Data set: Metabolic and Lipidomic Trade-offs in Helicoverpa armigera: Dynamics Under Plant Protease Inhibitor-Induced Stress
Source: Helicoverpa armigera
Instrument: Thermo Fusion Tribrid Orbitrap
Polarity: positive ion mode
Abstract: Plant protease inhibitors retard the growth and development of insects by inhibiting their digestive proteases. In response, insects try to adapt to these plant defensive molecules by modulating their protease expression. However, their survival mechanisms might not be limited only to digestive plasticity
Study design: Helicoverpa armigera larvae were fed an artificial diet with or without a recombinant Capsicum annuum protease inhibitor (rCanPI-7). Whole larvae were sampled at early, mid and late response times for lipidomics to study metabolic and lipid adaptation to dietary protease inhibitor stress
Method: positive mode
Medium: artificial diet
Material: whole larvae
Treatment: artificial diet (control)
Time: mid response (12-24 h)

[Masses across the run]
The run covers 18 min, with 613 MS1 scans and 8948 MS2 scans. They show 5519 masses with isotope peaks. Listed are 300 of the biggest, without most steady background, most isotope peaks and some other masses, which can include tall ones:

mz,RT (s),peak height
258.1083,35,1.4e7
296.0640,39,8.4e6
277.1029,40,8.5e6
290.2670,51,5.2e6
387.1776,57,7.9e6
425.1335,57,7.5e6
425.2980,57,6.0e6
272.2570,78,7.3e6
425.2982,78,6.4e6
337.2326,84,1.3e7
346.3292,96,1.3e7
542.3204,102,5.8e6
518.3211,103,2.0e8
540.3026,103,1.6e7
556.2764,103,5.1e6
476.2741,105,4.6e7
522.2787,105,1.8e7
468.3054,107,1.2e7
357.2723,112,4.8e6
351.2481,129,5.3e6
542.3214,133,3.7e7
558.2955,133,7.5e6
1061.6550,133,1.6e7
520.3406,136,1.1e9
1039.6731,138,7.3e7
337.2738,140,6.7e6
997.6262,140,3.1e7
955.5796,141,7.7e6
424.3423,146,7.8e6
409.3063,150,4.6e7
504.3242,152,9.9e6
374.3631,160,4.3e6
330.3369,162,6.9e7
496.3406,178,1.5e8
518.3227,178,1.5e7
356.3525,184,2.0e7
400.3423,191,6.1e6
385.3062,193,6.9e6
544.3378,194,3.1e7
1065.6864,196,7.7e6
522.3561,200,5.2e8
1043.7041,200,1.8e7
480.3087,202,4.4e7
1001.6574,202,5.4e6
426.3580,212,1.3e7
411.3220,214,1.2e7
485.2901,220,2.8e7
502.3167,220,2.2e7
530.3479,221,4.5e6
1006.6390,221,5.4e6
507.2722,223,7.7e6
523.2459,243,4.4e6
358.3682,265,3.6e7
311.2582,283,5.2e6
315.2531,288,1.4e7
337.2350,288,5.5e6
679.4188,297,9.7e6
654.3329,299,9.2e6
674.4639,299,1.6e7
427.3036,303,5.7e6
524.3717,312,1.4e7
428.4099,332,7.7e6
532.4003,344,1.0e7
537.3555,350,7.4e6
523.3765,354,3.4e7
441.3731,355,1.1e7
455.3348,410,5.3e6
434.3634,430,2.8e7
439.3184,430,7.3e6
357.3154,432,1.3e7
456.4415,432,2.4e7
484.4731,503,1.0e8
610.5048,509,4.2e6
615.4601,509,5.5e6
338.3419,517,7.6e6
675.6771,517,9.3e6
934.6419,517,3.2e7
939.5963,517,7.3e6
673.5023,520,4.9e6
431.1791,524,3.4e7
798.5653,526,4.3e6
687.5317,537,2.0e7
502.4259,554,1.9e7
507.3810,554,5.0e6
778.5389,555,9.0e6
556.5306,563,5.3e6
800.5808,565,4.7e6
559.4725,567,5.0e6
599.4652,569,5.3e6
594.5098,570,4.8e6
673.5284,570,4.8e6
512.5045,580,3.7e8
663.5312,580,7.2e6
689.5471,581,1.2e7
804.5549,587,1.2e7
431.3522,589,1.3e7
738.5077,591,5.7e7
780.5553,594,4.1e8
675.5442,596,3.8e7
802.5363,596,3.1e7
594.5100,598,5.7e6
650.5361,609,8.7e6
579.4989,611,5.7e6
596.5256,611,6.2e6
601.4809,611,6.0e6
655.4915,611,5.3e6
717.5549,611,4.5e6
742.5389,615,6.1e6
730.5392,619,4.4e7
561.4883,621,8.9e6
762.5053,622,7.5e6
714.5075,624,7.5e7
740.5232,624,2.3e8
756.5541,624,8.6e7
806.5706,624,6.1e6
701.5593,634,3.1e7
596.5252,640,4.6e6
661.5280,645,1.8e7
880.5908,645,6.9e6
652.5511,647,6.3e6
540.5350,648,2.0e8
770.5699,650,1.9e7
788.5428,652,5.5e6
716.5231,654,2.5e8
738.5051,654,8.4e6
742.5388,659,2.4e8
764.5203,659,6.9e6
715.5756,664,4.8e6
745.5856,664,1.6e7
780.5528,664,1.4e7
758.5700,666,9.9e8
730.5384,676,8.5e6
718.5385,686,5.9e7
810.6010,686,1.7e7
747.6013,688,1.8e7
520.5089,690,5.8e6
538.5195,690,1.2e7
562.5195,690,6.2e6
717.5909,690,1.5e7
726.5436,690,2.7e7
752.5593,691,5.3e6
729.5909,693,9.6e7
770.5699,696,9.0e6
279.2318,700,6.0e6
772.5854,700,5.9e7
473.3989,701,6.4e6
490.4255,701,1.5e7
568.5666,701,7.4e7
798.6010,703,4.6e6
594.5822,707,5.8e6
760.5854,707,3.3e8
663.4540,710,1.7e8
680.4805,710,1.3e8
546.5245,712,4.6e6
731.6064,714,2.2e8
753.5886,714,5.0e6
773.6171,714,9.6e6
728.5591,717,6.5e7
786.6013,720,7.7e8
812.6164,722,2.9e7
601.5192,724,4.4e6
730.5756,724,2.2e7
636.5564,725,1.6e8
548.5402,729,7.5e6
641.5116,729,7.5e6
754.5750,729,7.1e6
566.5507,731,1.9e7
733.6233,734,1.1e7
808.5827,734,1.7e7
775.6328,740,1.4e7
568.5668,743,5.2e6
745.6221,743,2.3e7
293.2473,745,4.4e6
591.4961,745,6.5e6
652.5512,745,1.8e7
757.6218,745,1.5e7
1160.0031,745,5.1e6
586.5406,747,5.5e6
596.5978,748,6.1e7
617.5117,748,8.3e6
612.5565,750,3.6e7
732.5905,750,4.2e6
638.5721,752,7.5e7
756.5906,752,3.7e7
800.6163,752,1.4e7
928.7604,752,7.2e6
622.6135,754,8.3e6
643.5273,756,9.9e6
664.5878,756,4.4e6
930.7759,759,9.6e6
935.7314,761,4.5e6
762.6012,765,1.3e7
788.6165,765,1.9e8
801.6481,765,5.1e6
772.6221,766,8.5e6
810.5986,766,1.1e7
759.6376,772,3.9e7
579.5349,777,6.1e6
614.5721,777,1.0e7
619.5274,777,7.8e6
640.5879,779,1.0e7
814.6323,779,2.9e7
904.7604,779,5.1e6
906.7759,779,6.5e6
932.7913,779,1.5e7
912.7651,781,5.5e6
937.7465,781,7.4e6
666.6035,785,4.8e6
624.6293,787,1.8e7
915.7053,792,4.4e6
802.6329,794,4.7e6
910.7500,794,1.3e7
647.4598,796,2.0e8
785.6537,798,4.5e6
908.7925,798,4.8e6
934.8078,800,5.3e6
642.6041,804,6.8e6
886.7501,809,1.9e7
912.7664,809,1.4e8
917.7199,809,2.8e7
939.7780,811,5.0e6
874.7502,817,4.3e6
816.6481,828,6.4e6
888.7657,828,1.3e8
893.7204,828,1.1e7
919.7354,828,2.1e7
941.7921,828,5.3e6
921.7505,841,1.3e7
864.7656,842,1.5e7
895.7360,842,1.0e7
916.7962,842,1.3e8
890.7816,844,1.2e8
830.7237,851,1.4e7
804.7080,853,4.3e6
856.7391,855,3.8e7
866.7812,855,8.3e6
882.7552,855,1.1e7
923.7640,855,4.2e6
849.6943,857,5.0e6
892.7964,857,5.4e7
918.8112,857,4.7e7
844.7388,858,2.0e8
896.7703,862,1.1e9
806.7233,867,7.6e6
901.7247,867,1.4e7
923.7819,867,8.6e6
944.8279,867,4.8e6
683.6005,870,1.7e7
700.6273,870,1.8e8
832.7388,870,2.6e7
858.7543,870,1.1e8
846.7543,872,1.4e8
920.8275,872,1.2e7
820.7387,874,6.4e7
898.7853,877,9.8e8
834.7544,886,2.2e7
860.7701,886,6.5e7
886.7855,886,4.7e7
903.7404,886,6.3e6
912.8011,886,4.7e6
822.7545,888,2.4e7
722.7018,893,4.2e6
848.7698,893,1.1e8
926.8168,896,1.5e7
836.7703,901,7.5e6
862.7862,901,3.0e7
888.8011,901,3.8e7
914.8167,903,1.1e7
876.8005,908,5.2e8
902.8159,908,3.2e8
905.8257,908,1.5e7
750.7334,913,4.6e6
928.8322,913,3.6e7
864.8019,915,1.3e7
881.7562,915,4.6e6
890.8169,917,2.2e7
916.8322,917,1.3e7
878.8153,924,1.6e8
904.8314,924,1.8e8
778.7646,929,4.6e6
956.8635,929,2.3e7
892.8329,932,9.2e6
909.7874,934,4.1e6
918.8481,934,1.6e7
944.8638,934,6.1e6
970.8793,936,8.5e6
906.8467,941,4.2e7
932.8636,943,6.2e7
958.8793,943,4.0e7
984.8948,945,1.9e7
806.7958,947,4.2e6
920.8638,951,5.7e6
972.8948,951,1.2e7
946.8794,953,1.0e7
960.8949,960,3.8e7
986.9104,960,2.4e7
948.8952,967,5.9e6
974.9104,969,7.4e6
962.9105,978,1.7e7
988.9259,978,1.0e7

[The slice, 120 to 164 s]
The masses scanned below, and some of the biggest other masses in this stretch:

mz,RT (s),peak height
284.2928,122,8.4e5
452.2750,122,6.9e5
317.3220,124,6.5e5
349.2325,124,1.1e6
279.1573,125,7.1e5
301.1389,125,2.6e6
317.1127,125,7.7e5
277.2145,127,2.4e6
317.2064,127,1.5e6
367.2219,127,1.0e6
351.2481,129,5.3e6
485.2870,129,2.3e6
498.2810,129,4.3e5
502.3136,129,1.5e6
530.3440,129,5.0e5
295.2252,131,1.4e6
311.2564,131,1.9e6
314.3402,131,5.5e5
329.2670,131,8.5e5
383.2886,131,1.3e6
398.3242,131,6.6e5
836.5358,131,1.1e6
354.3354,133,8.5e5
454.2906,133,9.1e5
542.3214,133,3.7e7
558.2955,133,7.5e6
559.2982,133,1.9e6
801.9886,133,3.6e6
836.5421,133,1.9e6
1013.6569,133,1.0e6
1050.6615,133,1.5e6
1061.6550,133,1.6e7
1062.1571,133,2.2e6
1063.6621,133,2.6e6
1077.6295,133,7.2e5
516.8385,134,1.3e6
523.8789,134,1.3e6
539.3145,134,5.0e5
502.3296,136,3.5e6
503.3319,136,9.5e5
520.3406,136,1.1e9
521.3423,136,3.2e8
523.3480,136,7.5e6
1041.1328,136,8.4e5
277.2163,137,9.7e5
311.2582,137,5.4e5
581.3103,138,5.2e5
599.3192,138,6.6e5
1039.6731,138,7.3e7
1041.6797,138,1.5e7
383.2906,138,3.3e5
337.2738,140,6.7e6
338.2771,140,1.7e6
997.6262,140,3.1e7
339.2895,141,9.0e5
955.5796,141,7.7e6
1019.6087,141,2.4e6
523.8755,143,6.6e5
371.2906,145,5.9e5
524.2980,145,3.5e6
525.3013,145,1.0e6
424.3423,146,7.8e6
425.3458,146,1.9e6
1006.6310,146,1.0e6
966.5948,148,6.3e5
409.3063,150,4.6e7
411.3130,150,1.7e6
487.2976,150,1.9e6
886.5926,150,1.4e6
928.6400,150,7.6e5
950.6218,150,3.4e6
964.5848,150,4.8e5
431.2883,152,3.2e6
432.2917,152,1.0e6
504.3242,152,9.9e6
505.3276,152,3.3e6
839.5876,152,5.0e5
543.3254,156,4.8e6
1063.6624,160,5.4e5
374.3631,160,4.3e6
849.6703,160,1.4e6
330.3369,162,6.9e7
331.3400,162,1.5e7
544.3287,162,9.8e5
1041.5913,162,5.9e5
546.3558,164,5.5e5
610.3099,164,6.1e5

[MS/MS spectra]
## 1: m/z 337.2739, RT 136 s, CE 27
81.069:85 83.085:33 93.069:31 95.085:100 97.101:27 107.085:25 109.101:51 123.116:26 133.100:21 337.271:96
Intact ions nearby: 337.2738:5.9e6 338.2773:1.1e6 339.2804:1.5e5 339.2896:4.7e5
Composition C21H37O3+; not identified further.
Peak assignments: 81.069: C6H9+ | 83.085: C6H11+ | 93.069: C7H9+ | 95.085: C7H11+ | 97.101: C7H13+ | 107.085: C8H11+ | 109.101: C8H13+ | 123.116: C9H15+ | 133.100: C10H13+ | 337.271: C21H37O3+ precursor

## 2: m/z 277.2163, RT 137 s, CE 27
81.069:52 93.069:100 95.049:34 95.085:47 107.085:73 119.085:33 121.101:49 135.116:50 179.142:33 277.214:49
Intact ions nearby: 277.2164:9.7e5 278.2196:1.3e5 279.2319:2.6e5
Composition C18H29O2+; not identified further.
Peak assignments: 81.069: C6H9+ | 93.069: C7H9+ | 95.049: C6H7O+ | 95.085: C7H11+ | 107.085: C8H11+ | 119.085: C9H11+ | 121.101: C9H13+ | 135.116: C10H15+ | 179.142: C12H19O+ (loss of C6H10O) | 277.214: C18H29O2+ precursor

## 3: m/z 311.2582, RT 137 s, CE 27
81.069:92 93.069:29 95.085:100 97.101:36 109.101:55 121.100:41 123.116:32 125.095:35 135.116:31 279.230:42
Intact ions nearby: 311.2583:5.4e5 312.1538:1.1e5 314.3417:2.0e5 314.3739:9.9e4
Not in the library, but it fragments like FA 18:2;O offset by +14.0157 = +CH2. So [M+H]+ of C19H34O3. The scaffold is a hypothesis.
Peak assignments: 81.069: C6H9+ | 93.069: C7H9+ | 95.085: C7H11+ | 97.101: C7H13+ | 109.101: C8H13+ | 121.100: C9H13+ | 123.116: C9H15+ | 125.095: C8H13O+ | 135.116: C10H15+ | 279.230: C18H31O2+ (loss of CH4O)

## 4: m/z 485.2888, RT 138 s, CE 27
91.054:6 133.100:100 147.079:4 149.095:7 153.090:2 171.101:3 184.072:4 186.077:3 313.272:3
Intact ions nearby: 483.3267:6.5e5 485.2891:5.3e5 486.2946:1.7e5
[M+H]+ of C29H40O6; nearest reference C(CC)c1ccc(C2OC(C(O)CO)C3OC(c4ccc(CCC)cc4)OC(CCC)C3O2)cc1, or a close isomer.
Peak assignments: 91.054: C7H7+ | 133.100: C10H13+ | 147.079: C10H11O+ | 149.095: C10H13O+ | 153.090: C9H13O2+

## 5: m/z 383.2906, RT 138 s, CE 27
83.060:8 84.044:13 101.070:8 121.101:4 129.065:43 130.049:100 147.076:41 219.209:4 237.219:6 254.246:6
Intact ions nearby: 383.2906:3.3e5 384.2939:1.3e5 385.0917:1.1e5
C21H38N2O4, seen as [M+H]+: FA 16:1 amide of glutamine. Double-bond position and branching are not determined.
Peak assignments: 83.060: C4H7N2+ | 84.044: C4H6NO+ | 101.070: C4H9N2O+ | 121.101: C9H13+ | 129.065: C5H9N2O2+ | 130.049: C5H8NO3+ | 147.076: C5H11N2O3+ | 219.209: C16H27+ | 237.219: C16H29O+ | 254.246: C16H32NO+

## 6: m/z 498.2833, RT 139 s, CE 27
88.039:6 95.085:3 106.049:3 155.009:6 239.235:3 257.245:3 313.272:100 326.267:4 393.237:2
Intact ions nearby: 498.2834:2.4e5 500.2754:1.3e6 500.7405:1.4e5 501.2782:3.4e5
Composition C22H45NO9P+; not identified further. Likely class: Glycerophospholipids.
Peak assignments: 88.039: C3H6NO2+ | 155.009: C3H8O5P+ | 313.272: C19H37O3+ | 326.267: C19H36NO3+

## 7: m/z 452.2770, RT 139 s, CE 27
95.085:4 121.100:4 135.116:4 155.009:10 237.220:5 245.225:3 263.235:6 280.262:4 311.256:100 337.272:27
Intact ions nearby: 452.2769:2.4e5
Fragments are those of a lysophosphatidylethanolamine. Mass fits LPE 16:1, C21H42NO7P, as [M+H]+.
Peak assignments: 121.100: C9H13+ | 135.116: C10H15+ | 155.009: C3H8O5P+ | 237.220: C16H29O+ | 263.235: C18H31O+ | 311.256: C19H35O3+

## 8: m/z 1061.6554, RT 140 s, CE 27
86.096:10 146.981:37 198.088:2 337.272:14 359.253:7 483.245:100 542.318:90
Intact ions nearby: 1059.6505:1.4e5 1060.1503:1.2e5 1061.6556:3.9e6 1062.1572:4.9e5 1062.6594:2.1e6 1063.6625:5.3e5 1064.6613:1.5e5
Composition C52H100N2NaO14P2+; not identified further.
Peak assignments: 86.096: C5H12N+ | 146.981: C2H5NaO4P+

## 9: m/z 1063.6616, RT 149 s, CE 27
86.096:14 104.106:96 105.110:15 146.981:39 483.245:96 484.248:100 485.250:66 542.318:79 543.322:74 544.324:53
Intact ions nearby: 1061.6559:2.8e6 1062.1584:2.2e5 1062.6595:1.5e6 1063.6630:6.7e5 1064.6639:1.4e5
Tentative composition C52H100N2NaO14P2+. The selected precursor is its M+2 isotope peak.

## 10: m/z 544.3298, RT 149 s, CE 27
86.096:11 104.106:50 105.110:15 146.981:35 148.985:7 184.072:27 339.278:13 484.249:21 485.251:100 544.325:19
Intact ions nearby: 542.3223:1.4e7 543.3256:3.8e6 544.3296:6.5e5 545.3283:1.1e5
By mass alone: 104.106 C5H14NO+, 86.096 C5H12N+.

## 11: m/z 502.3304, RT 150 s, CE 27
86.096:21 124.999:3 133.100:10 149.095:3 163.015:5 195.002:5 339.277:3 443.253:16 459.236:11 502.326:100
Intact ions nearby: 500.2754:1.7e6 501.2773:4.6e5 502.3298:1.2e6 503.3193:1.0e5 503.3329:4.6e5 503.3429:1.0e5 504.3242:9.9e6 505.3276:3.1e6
Likely the lipid LPC 18:2 (C26H50NO7P, [M+H-H2O]+).
Peak assignments: 86.096: C5H12N+ | 124.999: C2H6O4P+ | 133.100: C10H13+ | 149.095: C10H13O+ | 163.015: C5H8O4P+ | 443.253: C23H40O6P+ (loss of C3H9N) | 502.326: C26H49NO6P+ precursor

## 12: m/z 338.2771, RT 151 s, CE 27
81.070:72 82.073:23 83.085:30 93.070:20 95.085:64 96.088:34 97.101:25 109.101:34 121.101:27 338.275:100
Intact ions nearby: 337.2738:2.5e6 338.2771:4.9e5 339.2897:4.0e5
A weak lead: MG 18:2, C21H38O4, [M+H-H2O]+. The selected precursor is its M+1 isotope peak.

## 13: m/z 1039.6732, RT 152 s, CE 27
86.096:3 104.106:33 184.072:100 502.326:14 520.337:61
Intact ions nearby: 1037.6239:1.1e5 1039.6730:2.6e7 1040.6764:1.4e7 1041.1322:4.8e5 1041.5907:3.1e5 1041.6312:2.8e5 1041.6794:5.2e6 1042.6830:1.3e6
Elutes with scan 11, and together they fit one molecule, C26H50NO7P, as [M+H-H2O]+ there and [2M+H]+ here. That would make the ion C52H101N2O14P2+.
Peak assignments: 104.106: C5H14NO+ | 184.072: C5H15NO4P+ | 502.326: C26H49NO6P+

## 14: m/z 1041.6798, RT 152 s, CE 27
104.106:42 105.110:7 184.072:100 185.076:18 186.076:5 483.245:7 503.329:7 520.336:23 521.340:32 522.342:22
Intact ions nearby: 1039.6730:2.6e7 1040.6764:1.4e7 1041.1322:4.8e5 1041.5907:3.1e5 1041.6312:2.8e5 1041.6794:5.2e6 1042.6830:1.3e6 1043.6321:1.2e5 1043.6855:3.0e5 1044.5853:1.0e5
Tentative composition C52H101N2O14P2+. The selected precursor is its M+2 isotope peak.

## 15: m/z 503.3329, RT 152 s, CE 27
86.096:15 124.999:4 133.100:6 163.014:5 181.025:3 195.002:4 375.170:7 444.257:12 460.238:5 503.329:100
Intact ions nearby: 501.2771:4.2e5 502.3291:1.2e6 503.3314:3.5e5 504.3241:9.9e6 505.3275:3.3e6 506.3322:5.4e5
Tentative composition C26H49NO6P+. The selected precursor is its M+1 isotope peak.

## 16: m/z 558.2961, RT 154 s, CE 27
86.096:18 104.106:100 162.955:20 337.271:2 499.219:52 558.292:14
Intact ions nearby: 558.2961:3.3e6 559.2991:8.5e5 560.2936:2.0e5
Likely the lipid LPC 18:2 (C26H50NO7P, [M+K]+).
Peak assignments: 86.096: C5H12N+ | 104.106: C5H14NO+ | 162.955: C2H5KO4P+ | 499.219: C23H41KO7P+ (loss of C3H9N) | 558.292: C26H50KNO7P+ precursor

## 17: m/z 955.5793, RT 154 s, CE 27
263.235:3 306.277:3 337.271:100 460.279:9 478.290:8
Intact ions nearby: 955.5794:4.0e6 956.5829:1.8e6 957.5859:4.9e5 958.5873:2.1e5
Tentative composition C46H89N2O14P2+. Likely class: Glycerophospholipids.
Peak assignments: 337.271: C21H37O3+ | 460.279: C23H43NO6P+ | 478.290: C23H45NO7P+

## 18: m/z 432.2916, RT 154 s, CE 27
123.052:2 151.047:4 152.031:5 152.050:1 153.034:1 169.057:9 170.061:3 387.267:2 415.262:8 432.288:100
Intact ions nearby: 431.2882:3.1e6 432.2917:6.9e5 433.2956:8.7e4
Likely formula C23H40N2O4 ([M+Na]+, ion C23H40N2NaO4+). Likely class: Carboxylic acids and derivatives. The selected precursor is its M+1 isotope peak.

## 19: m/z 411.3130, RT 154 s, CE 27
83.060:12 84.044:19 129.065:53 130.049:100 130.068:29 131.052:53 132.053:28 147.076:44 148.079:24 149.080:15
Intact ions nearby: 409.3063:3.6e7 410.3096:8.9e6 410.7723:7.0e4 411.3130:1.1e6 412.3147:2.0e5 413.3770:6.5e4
Likely formula C23H40N2O4 ([M+H]+, ion C23H41N2O4+). The selected precursor is its M+2 isotope peak.

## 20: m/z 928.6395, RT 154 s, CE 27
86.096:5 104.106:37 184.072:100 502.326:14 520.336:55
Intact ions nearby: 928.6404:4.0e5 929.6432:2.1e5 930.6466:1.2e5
By mass alone: 104.106 C5H14NO+, 86.096 C5H12N+.

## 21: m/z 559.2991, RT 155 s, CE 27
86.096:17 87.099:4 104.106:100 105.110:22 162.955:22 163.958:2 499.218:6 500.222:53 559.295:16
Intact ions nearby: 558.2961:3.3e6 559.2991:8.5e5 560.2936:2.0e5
Likely the lipid LPC 18:2 (C26H50NO7P, [M+K]+). The selected precursor is its M+1 isotope peak.

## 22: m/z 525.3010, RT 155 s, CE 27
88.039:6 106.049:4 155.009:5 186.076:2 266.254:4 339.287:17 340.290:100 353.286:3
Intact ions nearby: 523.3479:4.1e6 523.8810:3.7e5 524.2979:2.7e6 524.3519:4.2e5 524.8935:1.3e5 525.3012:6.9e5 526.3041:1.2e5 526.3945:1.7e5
Composition C24H47NO9P+; not identified further. The selected precursor is its M+1 isotope peak.

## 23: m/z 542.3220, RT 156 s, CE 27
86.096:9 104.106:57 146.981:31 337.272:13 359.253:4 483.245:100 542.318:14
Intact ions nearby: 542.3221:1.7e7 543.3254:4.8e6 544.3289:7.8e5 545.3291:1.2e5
Elutes with scan 16, and the two masses fit one molecule, C26H50NO7P, as [M+K]+ there and [M+Na]+ here. That would make the ion C26H50NNaO7P+.
Peak assignments: 86.096: C5H12N+ | 104.106: C5H14NO+ | 146.981: C2H5NaO4P+ | 337.272: C21H37O3+ | 483.245: C23H41NaO7P+ (loss of C3H9N) | 542.318: C26H50NNaO7P+ precursor

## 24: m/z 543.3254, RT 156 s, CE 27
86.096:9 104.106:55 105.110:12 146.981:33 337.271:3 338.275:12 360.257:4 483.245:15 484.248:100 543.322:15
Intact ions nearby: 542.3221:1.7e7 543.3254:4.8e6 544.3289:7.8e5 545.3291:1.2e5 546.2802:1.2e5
Composition C26H50NNaO7P+; not identified further. The selected precursor is its M+1 isotope peak.

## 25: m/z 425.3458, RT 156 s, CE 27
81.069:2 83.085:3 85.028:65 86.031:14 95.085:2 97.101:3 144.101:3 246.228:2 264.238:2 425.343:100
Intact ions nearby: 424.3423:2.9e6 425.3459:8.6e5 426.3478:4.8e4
Composition C25H46NO4+; not identified further. The selected precursor is its M+1 isotope peak.

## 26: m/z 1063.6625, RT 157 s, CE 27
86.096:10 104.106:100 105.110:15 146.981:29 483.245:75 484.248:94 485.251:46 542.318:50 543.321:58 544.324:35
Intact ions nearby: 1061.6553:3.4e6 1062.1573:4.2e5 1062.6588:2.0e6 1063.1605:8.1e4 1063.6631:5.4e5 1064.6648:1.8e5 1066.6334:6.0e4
Tentative composition C52H100N2NaO14P2+. The selected precursor is its M+2 isotope peak.

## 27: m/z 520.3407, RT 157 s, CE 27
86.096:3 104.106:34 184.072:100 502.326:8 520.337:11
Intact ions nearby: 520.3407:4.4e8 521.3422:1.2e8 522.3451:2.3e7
lysophosphatidylcholine; LPC 18:2; C26H50NO7P; [M+H]+.
Peak assignments: 104.106: C5H14NO+ | 184.072: C5H15NO4P+ | 502.326: C26H49NO6P+ (loss of H2O) | 520.337: C26H51NO7P+ precursor

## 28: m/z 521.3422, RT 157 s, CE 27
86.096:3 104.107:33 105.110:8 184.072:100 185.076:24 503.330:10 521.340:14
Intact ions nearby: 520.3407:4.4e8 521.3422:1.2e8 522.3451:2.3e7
Likely the lipid LPC 18:2 (C26H50NO7P, [M+H]+). The selected precursor is its M+1 isotope peak.

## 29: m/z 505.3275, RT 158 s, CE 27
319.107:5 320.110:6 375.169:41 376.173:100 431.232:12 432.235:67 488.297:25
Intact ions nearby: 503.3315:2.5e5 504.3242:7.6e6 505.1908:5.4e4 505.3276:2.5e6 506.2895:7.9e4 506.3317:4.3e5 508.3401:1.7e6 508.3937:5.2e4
Tentative composition C29H47NO4P+. The selected precursor is its M+1 isotope peak.

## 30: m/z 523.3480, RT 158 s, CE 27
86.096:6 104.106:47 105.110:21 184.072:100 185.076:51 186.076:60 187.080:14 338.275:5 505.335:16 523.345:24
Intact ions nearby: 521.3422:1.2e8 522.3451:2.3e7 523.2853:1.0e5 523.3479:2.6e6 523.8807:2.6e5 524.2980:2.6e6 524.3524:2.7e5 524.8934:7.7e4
Neutral losses: H2O to 505.335. By mass alone: 104.106 C5H14NO+, 86.096 C5H12N+.

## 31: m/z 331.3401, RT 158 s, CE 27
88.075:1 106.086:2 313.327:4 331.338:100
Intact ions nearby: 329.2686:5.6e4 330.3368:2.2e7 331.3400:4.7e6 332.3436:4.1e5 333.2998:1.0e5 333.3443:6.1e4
Composition C20H44NO2+; not identified further. The selected precursor is its M+1 isotope peak.

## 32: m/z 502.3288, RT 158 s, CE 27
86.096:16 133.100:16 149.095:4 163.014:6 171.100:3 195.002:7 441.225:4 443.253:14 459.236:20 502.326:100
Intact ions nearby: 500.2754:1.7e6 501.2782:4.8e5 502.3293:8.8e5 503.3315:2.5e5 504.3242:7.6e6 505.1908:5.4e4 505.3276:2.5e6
Tentative composition C26H49NO6P+.
Peak assignments: 86.096: C5H12N+ | 133.100: C10H13+ | 149.095: C10H13O+ | 163.014: C5H8O4P+ | 171.100: C9H15O3+ | 443.253: C23H40O6P+ (loss of C3H9N) | 502.326: C26H49NO6P+ precursor

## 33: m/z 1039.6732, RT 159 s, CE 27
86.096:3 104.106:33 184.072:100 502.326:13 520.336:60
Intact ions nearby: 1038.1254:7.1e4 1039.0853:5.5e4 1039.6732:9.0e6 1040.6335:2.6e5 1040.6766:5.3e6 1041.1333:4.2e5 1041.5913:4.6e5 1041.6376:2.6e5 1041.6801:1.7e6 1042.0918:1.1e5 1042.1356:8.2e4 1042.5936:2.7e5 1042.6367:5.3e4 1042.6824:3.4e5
Appears at about the same time as scan 11, and together they fit one molecule, C26H50NO7P, as [M+H-H2O]+ there and [2M+H]+ here. The ion is then C52H101N2O14P2+.
Peak assignments: 104.106: C5H14NO+ | 184.072: C5H15NO4P+ | 502.326: C26H49NO6P+

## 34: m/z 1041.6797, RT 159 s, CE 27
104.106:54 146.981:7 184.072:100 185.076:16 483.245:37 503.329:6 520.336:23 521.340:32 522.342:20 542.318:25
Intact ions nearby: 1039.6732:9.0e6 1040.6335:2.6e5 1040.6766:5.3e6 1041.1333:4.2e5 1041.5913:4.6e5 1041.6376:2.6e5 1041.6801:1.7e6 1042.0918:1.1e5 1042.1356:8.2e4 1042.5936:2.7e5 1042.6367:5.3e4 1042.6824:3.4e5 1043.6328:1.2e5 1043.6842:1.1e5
Tentative composition C52H101N2O14P2+. The selected precursor is its M+2 isotope peak.

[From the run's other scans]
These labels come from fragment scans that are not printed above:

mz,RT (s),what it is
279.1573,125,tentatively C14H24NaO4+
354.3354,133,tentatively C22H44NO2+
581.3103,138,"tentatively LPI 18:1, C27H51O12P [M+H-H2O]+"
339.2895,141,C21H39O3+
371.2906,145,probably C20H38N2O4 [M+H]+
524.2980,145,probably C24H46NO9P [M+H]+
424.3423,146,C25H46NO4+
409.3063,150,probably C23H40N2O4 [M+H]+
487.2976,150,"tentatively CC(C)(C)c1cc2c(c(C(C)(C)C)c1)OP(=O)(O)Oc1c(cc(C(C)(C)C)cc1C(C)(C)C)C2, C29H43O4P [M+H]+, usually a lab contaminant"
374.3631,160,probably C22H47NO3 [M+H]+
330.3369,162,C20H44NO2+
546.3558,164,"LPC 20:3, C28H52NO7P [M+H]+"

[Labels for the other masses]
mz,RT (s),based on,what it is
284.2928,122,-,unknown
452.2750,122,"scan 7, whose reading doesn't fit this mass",unknown
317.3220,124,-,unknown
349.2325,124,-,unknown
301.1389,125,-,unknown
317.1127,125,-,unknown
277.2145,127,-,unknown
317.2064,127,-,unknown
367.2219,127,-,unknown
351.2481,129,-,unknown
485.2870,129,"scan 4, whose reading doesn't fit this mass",unknown
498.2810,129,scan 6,C22H45NO9P+
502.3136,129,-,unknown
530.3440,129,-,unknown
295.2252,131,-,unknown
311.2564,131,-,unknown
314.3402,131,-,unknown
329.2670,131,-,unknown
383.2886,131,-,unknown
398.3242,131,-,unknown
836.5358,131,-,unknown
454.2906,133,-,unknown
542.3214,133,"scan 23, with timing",probably [M+Na]+ of the molecule that gives 520.3406 (LPC 18:2)
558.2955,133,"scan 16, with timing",probably [M+K]+ of the molecule that gives 520.3406 (LPC 18:2)
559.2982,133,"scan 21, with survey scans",probably an isotope peak of 558.2955
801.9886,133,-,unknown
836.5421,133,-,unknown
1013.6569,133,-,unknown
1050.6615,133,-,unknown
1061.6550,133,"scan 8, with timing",probably [2M+Na]+ of the molecule that gives 520.3406 (LPC 18:2)
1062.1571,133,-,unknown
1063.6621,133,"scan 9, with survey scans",probably an isotope peak of 1061.6550
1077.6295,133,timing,probably [2M+K]+ of the molecule that gives 520.3406 (LPC 18:2)
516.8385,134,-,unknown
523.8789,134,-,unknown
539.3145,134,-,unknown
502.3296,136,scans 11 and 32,"likely LPC 18:2, C26H50NO7P [M+H-H2O]+"
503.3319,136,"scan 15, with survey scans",probably an isotope peak of 502.3296
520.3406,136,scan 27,"LPC 18:2, C26H50NO7P [M+H]+"
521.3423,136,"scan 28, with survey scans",probably an isotope peak of 520.3406
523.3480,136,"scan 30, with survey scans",probably an isotope peak of 520.3406
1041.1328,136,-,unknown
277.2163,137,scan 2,C18H29O2+
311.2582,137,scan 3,probably C19H34O3 [M+H]+
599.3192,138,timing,probably [M+H]+ of the molecule that gives 581.3103 (tentatively LPI 18:1)
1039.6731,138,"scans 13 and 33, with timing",probably [2M+H]+ of the molecule that gives 520.3406 (LPC 18:2)
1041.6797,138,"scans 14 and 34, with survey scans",probably an isotope peak of 1039.6731
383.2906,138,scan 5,"putatively FA 16:1 amide of glutamine, C21H38N2O4 [M+H]+"
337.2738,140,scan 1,C21H37O3+
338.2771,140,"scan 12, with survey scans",probably an isotope peak of 337.2738
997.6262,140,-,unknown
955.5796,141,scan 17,tentatively C46H89N2O14P2+
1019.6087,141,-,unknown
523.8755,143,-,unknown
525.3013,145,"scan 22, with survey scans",probably an isotope peak of 524.2980
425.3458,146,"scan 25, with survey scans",probably an isotope peak of 424.3423
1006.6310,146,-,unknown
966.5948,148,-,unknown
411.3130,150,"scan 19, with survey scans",probably an isotope peak of 409.3063
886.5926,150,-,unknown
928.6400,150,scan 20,unknown
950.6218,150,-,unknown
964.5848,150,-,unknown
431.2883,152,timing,probably [M+Na]+ of the molecule that gives 409.3063 (C23H40N2O4)
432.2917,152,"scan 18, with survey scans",probably an isotope peak of 431.2883
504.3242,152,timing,"probably [M+NH4]+ of the molecule that gives 487.2976 (C29H43O4P), usually a lab contaminant"
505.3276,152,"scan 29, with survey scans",probably an isotope peak of 504.3242
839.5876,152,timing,probably [2M+Na]+ of the molecule that gives 409.3063 (C23H40N2O4)
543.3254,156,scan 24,perhaps an isotope peak of C26H50NNaO7P+
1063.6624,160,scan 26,perhaps an isotope peak of C52H100N2NaO14P2+
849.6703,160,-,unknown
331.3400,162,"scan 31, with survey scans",probably an isotope peak of 330.3369
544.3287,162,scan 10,unknown
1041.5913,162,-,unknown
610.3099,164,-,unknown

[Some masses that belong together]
- At 136 s, 6 masses probably come from one molecule, LPC 18:2 (C26H50NO7P): 520.3406 [M+H]+, 542.3214 [M+Na]+, 558.2955 [M+K]+, 1039.6731 [2M+H]+, 1061.6550 [2M+Na]+ and 1077.6295 [2M+K]+.
- At 138 s, 2 masses probably come from one molecule, tentatively LPI 18:1 (C27H51O12P): 581.3103 [M+H-H2O]+ and 599.3192 [M+H]+.
- At 150 s, 2 masses probably come from one molecule, tentatively CC(C)(C)c1cc2c(c(C(C)(C)C)c1)OP(=O)(O)Oc1c(cc(C(C)(C)C)cc1C(C)(C)C)C2 (C29H43O4P), usually a lab contaminant: 487.2976 [M+H]+ and 504.3242 [M+NH4]+.
- At 150 s, 3 masses probably come from one molecule, C23H40N2O4: 409.3063 [M+H]+, 431.2883 [M+Na]+ and 839.5876 [2M+Na]+.